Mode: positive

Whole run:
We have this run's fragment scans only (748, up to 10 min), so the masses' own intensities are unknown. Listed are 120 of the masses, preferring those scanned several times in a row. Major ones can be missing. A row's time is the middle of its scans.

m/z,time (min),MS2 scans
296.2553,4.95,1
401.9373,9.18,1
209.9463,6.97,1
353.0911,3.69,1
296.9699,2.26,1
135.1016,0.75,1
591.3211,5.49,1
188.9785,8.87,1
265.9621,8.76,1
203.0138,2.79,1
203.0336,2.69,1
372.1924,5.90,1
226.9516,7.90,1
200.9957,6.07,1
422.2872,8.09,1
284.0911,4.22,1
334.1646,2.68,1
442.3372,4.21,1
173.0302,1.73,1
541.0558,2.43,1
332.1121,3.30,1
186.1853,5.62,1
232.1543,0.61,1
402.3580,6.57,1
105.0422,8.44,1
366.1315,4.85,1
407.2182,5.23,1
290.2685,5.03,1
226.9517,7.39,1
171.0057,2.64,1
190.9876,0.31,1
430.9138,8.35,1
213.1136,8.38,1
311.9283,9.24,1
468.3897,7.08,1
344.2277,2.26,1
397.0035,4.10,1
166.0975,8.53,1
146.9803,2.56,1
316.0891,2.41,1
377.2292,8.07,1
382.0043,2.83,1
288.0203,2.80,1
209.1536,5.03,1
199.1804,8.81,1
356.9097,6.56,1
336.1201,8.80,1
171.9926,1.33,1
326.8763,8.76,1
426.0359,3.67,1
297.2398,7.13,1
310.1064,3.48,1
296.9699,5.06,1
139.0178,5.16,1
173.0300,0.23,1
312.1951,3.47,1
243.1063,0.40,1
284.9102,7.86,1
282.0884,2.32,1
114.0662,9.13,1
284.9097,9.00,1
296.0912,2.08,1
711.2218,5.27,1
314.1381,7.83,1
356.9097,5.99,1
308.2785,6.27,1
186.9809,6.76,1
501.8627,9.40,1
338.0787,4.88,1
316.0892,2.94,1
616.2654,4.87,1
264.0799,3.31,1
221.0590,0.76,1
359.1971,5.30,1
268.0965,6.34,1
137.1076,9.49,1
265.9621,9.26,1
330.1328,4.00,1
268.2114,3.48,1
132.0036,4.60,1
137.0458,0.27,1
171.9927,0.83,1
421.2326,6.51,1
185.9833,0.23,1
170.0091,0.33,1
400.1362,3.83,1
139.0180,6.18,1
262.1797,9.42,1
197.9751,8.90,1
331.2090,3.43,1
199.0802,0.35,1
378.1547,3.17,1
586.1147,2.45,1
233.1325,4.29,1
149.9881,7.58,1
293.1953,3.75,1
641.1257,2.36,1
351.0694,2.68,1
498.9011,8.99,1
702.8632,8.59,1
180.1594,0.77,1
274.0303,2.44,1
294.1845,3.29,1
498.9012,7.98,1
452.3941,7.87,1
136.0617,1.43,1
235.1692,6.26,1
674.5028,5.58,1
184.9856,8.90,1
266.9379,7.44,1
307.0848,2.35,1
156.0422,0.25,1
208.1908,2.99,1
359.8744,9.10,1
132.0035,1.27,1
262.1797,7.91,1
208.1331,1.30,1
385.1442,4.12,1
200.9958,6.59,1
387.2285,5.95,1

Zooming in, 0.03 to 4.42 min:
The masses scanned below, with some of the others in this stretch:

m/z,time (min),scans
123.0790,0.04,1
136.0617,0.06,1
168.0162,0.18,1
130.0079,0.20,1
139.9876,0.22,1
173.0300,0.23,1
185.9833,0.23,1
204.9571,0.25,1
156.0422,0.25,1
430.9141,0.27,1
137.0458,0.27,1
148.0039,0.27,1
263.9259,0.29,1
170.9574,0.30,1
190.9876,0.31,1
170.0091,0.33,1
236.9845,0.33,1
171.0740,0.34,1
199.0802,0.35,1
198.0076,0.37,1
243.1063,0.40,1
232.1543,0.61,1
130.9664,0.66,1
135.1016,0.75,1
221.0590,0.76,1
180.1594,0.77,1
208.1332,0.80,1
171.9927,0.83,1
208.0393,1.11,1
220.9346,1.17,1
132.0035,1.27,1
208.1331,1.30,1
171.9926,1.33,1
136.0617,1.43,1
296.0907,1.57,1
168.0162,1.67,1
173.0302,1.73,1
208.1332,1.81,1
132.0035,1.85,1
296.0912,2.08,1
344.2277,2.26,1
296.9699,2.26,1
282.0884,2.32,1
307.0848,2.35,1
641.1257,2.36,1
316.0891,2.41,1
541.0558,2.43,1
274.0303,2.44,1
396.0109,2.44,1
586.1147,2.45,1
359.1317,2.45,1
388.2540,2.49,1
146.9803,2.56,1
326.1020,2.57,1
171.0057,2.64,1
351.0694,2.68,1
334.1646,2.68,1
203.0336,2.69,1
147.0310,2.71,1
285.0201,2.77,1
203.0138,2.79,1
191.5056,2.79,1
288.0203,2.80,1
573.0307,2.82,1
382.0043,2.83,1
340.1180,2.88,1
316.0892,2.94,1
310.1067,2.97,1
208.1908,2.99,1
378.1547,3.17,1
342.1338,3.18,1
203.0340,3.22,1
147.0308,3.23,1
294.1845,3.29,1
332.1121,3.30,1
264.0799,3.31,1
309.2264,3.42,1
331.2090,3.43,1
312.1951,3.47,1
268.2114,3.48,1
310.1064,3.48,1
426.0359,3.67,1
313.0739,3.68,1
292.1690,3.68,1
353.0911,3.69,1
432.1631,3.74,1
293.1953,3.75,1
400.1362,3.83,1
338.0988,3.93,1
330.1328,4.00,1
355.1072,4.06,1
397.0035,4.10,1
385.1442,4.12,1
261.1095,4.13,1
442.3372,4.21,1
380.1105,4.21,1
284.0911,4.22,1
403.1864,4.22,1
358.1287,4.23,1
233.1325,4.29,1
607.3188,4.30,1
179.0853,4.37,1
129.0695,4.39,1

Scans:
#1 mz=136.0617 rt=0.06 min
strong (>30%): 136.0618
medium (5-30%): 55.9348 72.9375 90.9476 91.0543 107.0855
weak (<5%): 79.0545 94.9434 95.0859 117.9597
Best ion formula, uncertain: C5H6N5+. A better scan would help confirm this.

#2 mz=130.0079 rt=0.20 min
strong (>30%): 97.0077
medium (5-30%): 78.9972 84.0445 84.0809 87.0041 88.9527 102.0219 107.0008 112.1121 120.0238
Not annotated.

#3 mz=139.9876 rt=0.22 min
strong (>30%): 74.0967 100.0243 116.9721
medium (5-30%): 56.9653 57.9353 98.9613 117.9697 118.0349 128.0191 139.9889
Likely inorganic or metal-containing ion. A better scan would help confirm this.

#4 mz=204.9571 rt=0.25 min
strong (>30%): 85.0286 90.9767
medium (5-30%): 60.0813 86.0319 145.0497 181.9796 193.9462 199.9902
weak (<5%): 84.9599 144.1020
Likely inorganic or metal-containing ion. A better scan would help confirm this.

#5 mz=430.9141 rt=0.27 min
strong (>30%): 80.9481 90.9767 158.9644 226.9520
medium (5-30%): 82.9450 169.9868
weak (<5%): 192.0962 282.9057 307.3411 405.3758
Likely salt cluster ion.

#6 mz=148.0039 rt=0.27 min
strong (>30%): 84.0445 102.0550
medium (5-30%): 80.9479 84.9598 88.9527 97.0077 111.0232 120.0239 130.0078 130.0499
Ion formula C2H7NNaO3S+; adduct and structure open. Another ion of the same compound would help confirm this. Some main peaks are unassigned, so the spectrum may be mixed.

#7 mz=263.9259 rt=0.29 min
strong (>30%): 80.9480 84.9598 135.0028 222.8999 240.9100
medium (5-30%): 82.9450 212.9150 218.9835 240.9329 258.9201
Likely inorganic or metal-containing ion.

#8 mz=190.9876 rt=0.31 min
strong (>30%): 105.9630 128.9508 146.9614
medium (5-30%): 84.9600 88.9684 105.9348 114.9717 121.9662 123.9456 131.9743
Likely inorganic or metal-containing ion.

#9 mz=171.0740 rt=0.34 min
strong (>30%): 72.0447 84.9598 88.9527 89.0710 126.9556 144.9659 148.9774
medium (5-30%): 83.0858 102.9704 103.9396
Best ion formula, uncertain: C5H12N2NaO3+. Another ion of the same compound would help confirm this. Some main peaks are unassigned, so the spectrum may be mixed.

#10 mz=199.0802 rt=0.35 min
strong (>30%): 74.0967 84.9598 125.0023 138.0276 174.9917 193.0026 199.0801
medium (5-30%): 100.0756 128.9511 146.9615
No annotation.

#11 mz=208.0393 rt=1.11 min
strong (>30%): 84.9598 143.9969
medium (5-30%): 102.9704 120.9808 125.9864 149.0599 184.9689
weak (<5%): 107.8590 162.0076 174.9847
Reads as calcium adduct ion (CaC7H10N3O2+).

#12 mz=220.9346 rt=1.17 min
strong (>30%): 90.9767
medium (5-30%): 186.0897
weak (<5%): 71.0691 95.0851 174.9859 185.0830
Likely inorganic or metal-containing ion.

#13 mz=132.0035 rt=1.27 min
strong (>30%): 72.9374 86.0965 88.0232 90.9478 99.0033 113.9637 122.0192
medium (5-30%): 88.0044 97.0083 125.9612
Unknown.

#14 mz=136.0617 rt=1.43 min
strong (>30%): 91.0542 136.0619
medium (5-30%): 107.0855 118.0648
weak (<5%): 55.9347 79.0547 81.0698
Best ion formula, uncertain: C5H6N5+. A better scan would help confirm this.

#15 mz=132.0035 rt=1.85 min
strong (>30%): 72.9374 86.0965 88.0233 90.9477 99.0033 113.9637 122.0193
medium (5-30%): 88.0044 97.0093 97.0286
Unassigned.

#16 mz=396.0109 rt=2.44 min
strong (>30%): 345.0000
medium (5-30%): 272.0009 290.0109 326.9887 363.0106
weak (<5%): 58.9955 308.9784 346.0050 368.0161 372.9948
Ranked ion formulas (unconfirmed): C15H11FN3O5S2+ 0.22.

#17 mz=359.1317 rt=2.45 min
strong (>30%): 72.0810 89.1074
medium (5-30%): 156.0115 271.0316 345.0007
Ranked ion formulas (unconfirmed): C20H21ClFN2O+ 0.09.

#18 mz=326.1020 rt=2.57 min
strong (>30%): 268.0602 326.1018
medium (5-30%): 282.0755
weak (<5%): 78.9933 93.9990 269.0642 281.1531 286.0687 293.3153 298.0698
Ion formula C18H16NO5+; adduct and structure open. A better scan would help confirm this.
Peaks: m/z 268.0602 C15H10NO4+ (loss of C3H6O); m/z 282.0755 C16H12NO4+ (loss of C2H4O); m/z 298.0698 C16H12NO5+ (loss of C2H4); m/z 326.1018 C18H16NO5+ precursor

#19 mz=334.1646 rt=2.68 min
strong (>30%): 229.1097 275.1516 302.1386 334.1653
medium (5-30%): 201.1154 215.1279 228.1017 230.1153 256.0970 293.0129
Best ion formula, uncertain: C18H24NO5+.
Peaks: m/z 201.1154 C13H15NO+•; m/z 215.1279 C11H19O4+ (loss of C7H5NO); m/z 228.1017 C14H14NO2+ (loss of C4H10O3); m/z 229.1097 C14H15NO2+•; m/z 256.0970 C15H14NO3+; m/z 275.1516 C16H21NO3+•; m/z 302.1386 C17H20NO4+ (loss of CH4O); m/z 334.1653 C18H24NO5+ precursor

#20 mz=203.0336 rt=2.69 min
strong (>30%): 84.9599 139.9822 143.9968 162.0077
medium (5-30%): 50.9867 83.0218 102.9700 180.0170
Reads as calcium adduct ion (CaC5H11N2O4+).

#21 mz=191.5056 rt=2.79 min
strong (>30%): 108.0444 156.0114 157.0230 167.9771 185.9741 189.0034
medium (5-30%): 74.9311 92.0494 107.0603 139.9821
Unknown.

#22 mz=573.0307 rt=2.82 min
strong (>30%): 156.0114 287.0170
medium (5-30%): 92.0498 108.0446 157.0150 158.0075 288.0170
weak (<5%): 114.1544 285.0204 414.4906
Unknown.

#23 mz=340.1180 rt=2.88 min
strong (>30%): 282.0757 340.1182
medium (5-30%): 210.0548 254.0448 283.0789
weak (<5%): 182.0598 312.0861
Best ion formula, uncertain: C19H18NO5+.
Peaks: m/z 210.0548 C13H8NO2+ (loss of C6H10O3); m/z 254.0448 C14H8NO4+ (loss of C5H10O); m/z 282.0757 C16H12NO4+ (loss of C3H6O); m/z 312.0861 C17H14NO5+ (loss of C2H4); m/z 340.1182 C19H18NO5+ precursor

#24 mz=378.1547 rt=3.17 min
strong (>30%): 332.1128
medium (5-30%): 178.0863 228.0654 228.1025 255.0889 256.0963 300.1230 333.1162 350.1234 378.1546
Best ion formula, uncertain: C19H24NO7+. A better scan would help confirm this.
Peaks: m/z 178.0863 C10H12NO2+; m/z 228.0654 C13H10NO3+ (loss of C6H14O4); m/z 228.1025 C14H14NO2+ (loss of C5H10O5); m/z 255.0889 C15H13NO3+•; m/z 256.0963 C15H14NO3+ (loss of C4H10O4); m/z 300.1230 C17H18NO4+ (loss of C2H6O3); m/z 332.1128 C17H18NO6+ (loss of C2H6O); m/z 350.1234 C17H20NO7+ (loss of C2H4); m/z 378.1546 C19H24NO7+ precursor

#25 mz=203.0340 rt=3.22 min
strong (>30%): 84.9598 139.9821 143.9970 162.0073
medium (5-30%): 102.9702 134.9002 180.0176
Reads as calcium adduct ion (CaC5H11N2O4+).

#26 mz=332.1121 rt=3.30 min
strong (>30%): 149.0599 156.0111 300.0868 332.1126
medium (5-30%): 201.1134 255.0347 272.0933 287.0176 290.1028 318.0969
Ion formula C17H18NO6+; adduct and structure open. A better scan would help confirm this.

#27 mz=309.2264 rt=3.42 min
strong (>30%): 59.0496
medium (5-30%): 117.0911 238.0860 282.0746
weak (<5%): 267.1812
Likely PPG (5), CC(O)COC(C)COC(C)COC(C)COC(C)CO (C15H32O6, [M+H]+).
Chance of each structure for C15H32O6 [M+H]+: PPG (5), CC(O)COC(C)COC(C)COC(C)COC(C)CO (0.80); CC(O)COC(C)COCC(C)OCC(C)OCC(C)O (0.05); other (0.15)
Peaks: m/z 59.0496 C3H7O+; m/z 117.0911 C6H13O2+ (loss of C9H20O4)

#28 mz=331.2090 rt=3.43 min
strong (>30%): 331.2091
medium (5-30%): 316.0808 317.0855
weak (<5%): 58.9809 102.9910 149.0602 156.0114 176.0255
Comes out with scan 27, and together they fit one molecule, C15H32O6, as [M+H]+ there and [M+Na]+ here. That would make the ion C15H32NaO6+.

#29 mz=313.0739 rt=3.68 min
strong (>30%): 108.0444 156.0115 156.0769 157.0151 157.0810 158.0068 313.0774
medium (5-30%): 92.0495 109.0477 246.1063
Not annotated.

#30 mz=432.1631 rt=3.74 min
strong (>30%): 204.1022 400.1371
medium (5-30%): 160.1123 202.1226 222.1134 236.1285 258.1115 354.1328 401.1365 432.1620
Likely formula C20H27NO8 ([M+Na]+, ion C20H27NNaO8+). Another ion of the same compound would help confirm this.
Peaks: m/z 160.1123 C11H14N+; m/z 202.1226 C13H16NO+; m/z 204.1022 C12H14NO2+; m/z 222.1134 C12H16NO3+; m/z 236.1285 C13H18NO3+ (loss of C7H9NaO5); m/z 258.1115 C15H16NO3+ (loss of C5H11NaO5); m/z 400.1371 C19H23NNaO7+ (loss of CH4O); m/z 432.1620 C20H27NNaO8+ precursor

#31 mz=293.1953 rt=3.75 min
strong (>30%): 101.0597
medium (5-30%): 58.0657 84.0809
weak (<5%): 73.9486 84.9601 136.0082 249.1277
Unassigned.

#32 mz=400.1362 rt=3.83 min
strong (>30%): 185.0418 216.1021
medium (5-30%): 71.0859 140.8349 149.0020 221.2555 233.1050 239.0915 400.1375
Ranked ion formulas (unconfirmed): C19H23NNaO7+ 0.65. The first would be C19H23NO7 as [M+Na]+. Assuming C19H23NNaO7+: fragment formulas: 239.0915 C12H15O5+, 216.1021 C13H14NO2+, 185.0418 C6H10NaO5+, 71.0859 C5H11+.

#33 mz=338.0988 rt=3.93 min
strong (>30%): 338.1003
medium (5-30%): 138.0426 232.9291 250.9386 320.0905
Best ion formula, uncertain: C17H17NNaO5+. Another ion of the same compound would help confirm this.

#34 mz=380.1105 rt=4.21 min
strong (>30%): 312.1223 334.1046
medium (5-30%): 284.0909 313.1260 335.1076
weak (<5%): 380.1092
Likely formula C19H19NO6 ([M+Na]+, ion C19H19NNaO6+). Another ion of the same compound would help confirm this.
Peaks: m/z 284.0909 C16H14NO4+ (loss of C3H5NaO2); m/z 312.1223 C18H18NO4+ (loss of CHNaO2); m/z 334.1046 C18H17NNaO4+ (loss of CH2O2); m/z 380.1092 C19H19NNaO6+ precursor

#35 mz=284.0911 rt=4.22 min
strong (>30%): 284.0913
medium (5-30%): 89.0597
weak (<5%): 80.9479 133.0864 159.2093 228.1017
Best ion formula, uncertain: C16H14NO4+. May be an in-source fragment.

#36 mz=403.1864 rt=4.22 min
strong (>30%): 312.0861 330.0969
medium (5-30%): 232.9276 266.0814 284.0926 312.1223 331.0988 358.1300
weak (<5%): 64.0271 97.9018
Ranked ion formulas (unconfirmed): C21H27N2O6+ 0.23.

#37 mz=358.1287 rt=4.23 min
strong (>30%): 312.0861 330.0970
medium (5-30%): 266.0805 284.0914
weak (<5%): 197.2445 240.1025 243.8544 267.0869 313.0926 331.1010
Elutes with scan 34, and together they fit one molecule, C19H19NO6, as [M+Na]+ there and [M+H]+ here. That would make the ion C19H20NO6+.
Chance of each structure for C19H19NO6 [M+H]+: CCOC(=O)c1cn2c(cc1=O)-c1cc3c(cc1CC2)OCC(O)CO3 (0.10); other (0.90)
Peaks: m/z 266.0805 C16H12NO3+ (loss of C3H8O3); m/z 284.0914 C16H14NO4+ (loss of C3H6O2); m/z 312.0861 C17H14NO5+ (loss of C2H6O); m/z 330.0970 C17H16NO6+ (loss of C2H4)

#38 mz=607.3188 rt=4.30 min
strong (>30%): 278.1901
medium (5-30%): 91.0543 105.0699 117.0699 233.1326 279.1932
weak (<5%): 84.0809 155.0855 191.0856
Unassigned.

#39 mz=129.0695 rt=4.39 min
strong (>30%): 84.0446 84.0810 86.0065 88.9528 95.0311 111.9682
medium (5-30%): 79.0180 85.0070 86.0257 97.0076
No confident match or formula.

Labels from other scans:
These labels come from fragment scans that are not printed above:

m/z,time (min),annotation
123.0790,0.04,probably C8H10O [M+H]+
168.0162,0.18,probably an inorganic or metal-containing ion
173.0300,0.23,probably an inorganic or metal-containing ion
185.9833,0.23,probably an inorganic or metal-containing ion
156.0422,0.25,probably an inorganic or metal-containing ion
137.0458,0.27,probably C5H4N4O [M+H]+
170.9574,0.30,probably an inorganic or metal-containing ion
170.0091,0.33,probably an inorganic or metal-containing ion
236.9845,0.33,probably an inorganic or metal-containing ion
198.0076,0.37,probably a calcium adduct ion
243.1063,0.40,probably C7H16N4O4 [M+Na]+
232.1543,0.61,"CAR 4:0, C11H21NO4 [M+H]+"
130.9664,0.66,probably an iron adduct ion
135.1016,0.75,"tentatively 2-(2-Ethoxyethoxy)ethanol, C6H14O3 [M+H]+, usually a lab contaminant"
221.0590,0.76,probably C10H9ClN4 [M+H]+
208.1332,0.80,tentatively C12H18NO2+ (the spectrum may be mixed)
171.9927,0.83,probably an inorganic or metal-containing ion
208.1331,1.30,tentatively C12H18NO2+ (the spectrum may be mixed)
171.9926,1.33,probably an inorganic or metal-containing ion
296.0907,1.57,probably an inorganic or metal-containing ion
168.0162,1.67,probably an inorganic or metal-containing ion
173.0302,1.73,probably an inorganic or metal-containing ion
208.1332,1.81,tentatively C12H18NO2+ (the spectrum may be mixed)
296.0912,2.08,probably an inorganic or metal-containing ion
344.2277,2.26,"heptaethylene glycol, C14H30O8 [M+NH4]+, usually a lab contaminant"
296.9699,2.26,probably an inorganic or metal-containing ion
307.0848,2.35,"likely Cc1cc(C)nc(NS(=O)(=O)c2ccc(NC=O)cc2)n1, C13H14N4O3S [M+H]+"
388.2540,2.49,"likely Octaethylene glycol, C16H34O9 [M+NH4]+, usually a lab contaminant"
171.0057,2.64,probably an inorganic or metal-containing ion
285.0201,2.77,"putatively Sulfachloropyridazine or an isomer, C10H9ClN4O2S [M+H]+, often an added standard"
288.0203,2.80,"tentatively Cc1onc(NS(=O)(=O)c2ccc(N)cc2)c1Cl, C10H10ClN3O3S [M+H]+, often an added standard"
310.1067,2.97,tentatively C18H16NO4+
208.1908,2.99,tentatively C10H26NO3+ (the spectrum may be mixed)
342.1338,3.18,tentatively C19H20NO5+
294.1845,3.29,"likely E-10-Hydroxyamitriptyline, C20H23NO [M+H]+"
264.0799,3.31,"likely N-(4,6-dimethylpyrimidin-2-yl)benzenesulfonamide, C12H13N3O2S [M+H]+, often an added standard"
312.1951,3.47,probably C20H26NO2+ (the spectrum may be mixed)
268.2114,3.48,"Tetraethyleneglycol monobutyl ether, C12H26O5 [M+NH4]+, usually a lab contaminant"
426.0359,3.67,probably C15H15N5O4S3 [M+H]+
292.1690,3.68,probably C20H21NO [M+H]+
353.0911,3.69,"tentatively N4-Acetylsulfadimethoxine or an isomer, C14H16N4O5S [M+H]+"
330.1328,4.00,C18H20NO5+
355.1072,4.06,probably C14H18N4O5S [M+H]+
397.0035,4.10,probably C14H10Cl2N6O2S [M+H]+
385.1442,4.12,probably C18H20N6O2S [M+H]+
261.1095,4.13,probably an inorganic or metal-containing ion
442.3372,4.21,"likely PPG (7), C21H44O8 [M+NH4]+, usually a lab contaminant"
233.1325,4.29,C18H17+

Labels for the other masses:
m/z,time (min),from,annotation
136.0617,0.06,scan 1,tentatively C5H6N5+
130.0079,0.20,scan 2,unassigned
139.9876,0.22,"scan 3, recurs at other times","probably an inorganic or metal-containing ion (perhaps background, or a peak's tail)"
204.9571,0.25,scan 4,probably an inorganic or metal-containing ion
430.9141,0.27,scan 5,probably a salt cluster ion
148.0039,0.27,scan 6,probably C2H7NNaO3S+ (the spectrum may be mixed)
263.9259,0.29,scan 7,probably an inorganic or metal-containing ion
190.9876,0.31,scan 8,probably an inorganic or metal-containing ion
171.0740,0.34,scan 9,tentatively C5H12N2NaO3+ (the spectrum may be mixed)
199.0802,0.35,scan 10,unassigned
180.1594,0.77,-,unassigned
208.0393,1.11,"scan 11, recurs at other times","probably a calcium adduct ion (perhaps background, or a peak's tail)"
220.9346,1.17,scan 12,probably an inorganic or metal-containing ion
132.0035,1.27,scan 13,unassigned
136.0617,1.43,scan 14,tentatively C5H6N5+
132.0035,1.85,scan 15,unassigned
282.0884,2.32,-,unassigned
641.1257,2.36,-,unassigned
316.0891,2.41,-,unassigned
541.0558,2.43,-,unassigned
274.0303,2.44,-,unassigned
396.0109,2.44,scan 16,unassigned
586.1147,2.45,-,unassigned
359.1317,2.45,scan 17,unassigned
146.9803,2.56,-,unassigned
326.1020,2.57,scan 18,probably C18H16NO5+
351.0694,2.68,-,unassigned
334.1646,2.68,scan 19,tentatively C18H24NO5+
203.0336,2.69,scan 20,probably a calcium adduct ion
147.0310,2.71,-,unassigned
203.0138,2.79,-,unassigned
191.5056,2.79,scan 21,unassigned
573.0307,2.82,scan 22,unassigned
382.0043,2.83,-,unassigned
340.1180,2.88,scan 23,tentatively C19H18NO5+
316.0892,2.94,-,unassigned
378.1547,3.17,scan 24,tentatively C19H24NO7+
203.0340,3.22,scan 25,probably a calcium adduct ion
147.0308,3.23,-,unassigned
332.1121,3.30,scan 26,probably C17H18NO6+
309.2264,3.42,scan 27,"likely PPG (5), C15H32O6 [M+H]+, usually a lab contaminant"
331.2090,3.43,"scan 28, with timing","probably [M+Na]+ of the molecule that gives 309.2264 (likely PPG (5)), usually a lab contaminant"
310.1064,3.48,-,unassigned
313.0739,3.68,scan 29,unassigned
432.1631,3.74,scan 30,probably C20H27NO8 [M+Na]+
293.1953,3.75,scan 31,unassigned
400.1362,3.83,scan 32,unassigned
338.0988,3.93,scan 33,tentatively C17H17NNaO5+
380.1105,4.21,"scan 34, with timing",probably [M+Na]+ of the molecule that gives 358.1287 (C19H19NO6)
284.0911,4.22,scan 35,tentatively C16H14NO4+
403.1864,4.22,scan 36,unassigned
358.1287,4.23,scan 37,probably C19H19NO6 [M+H]+
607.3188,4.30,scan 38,unassigned
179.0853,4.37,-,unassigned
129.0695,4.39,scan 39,unassigned

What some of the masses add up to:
- At 3.42 min, 2 masses probably come from one molecule, likely PPG (5) (C15H32O6), usually a lab contaminant: 309.2264 [M+H]+ and 331.2090 [M+Na]+.
- At 4.23 min, 2 masses probably come from one molecule, C19H19NO6: 358.1287 [M+H]+ and 380.1105 [M+Na]+.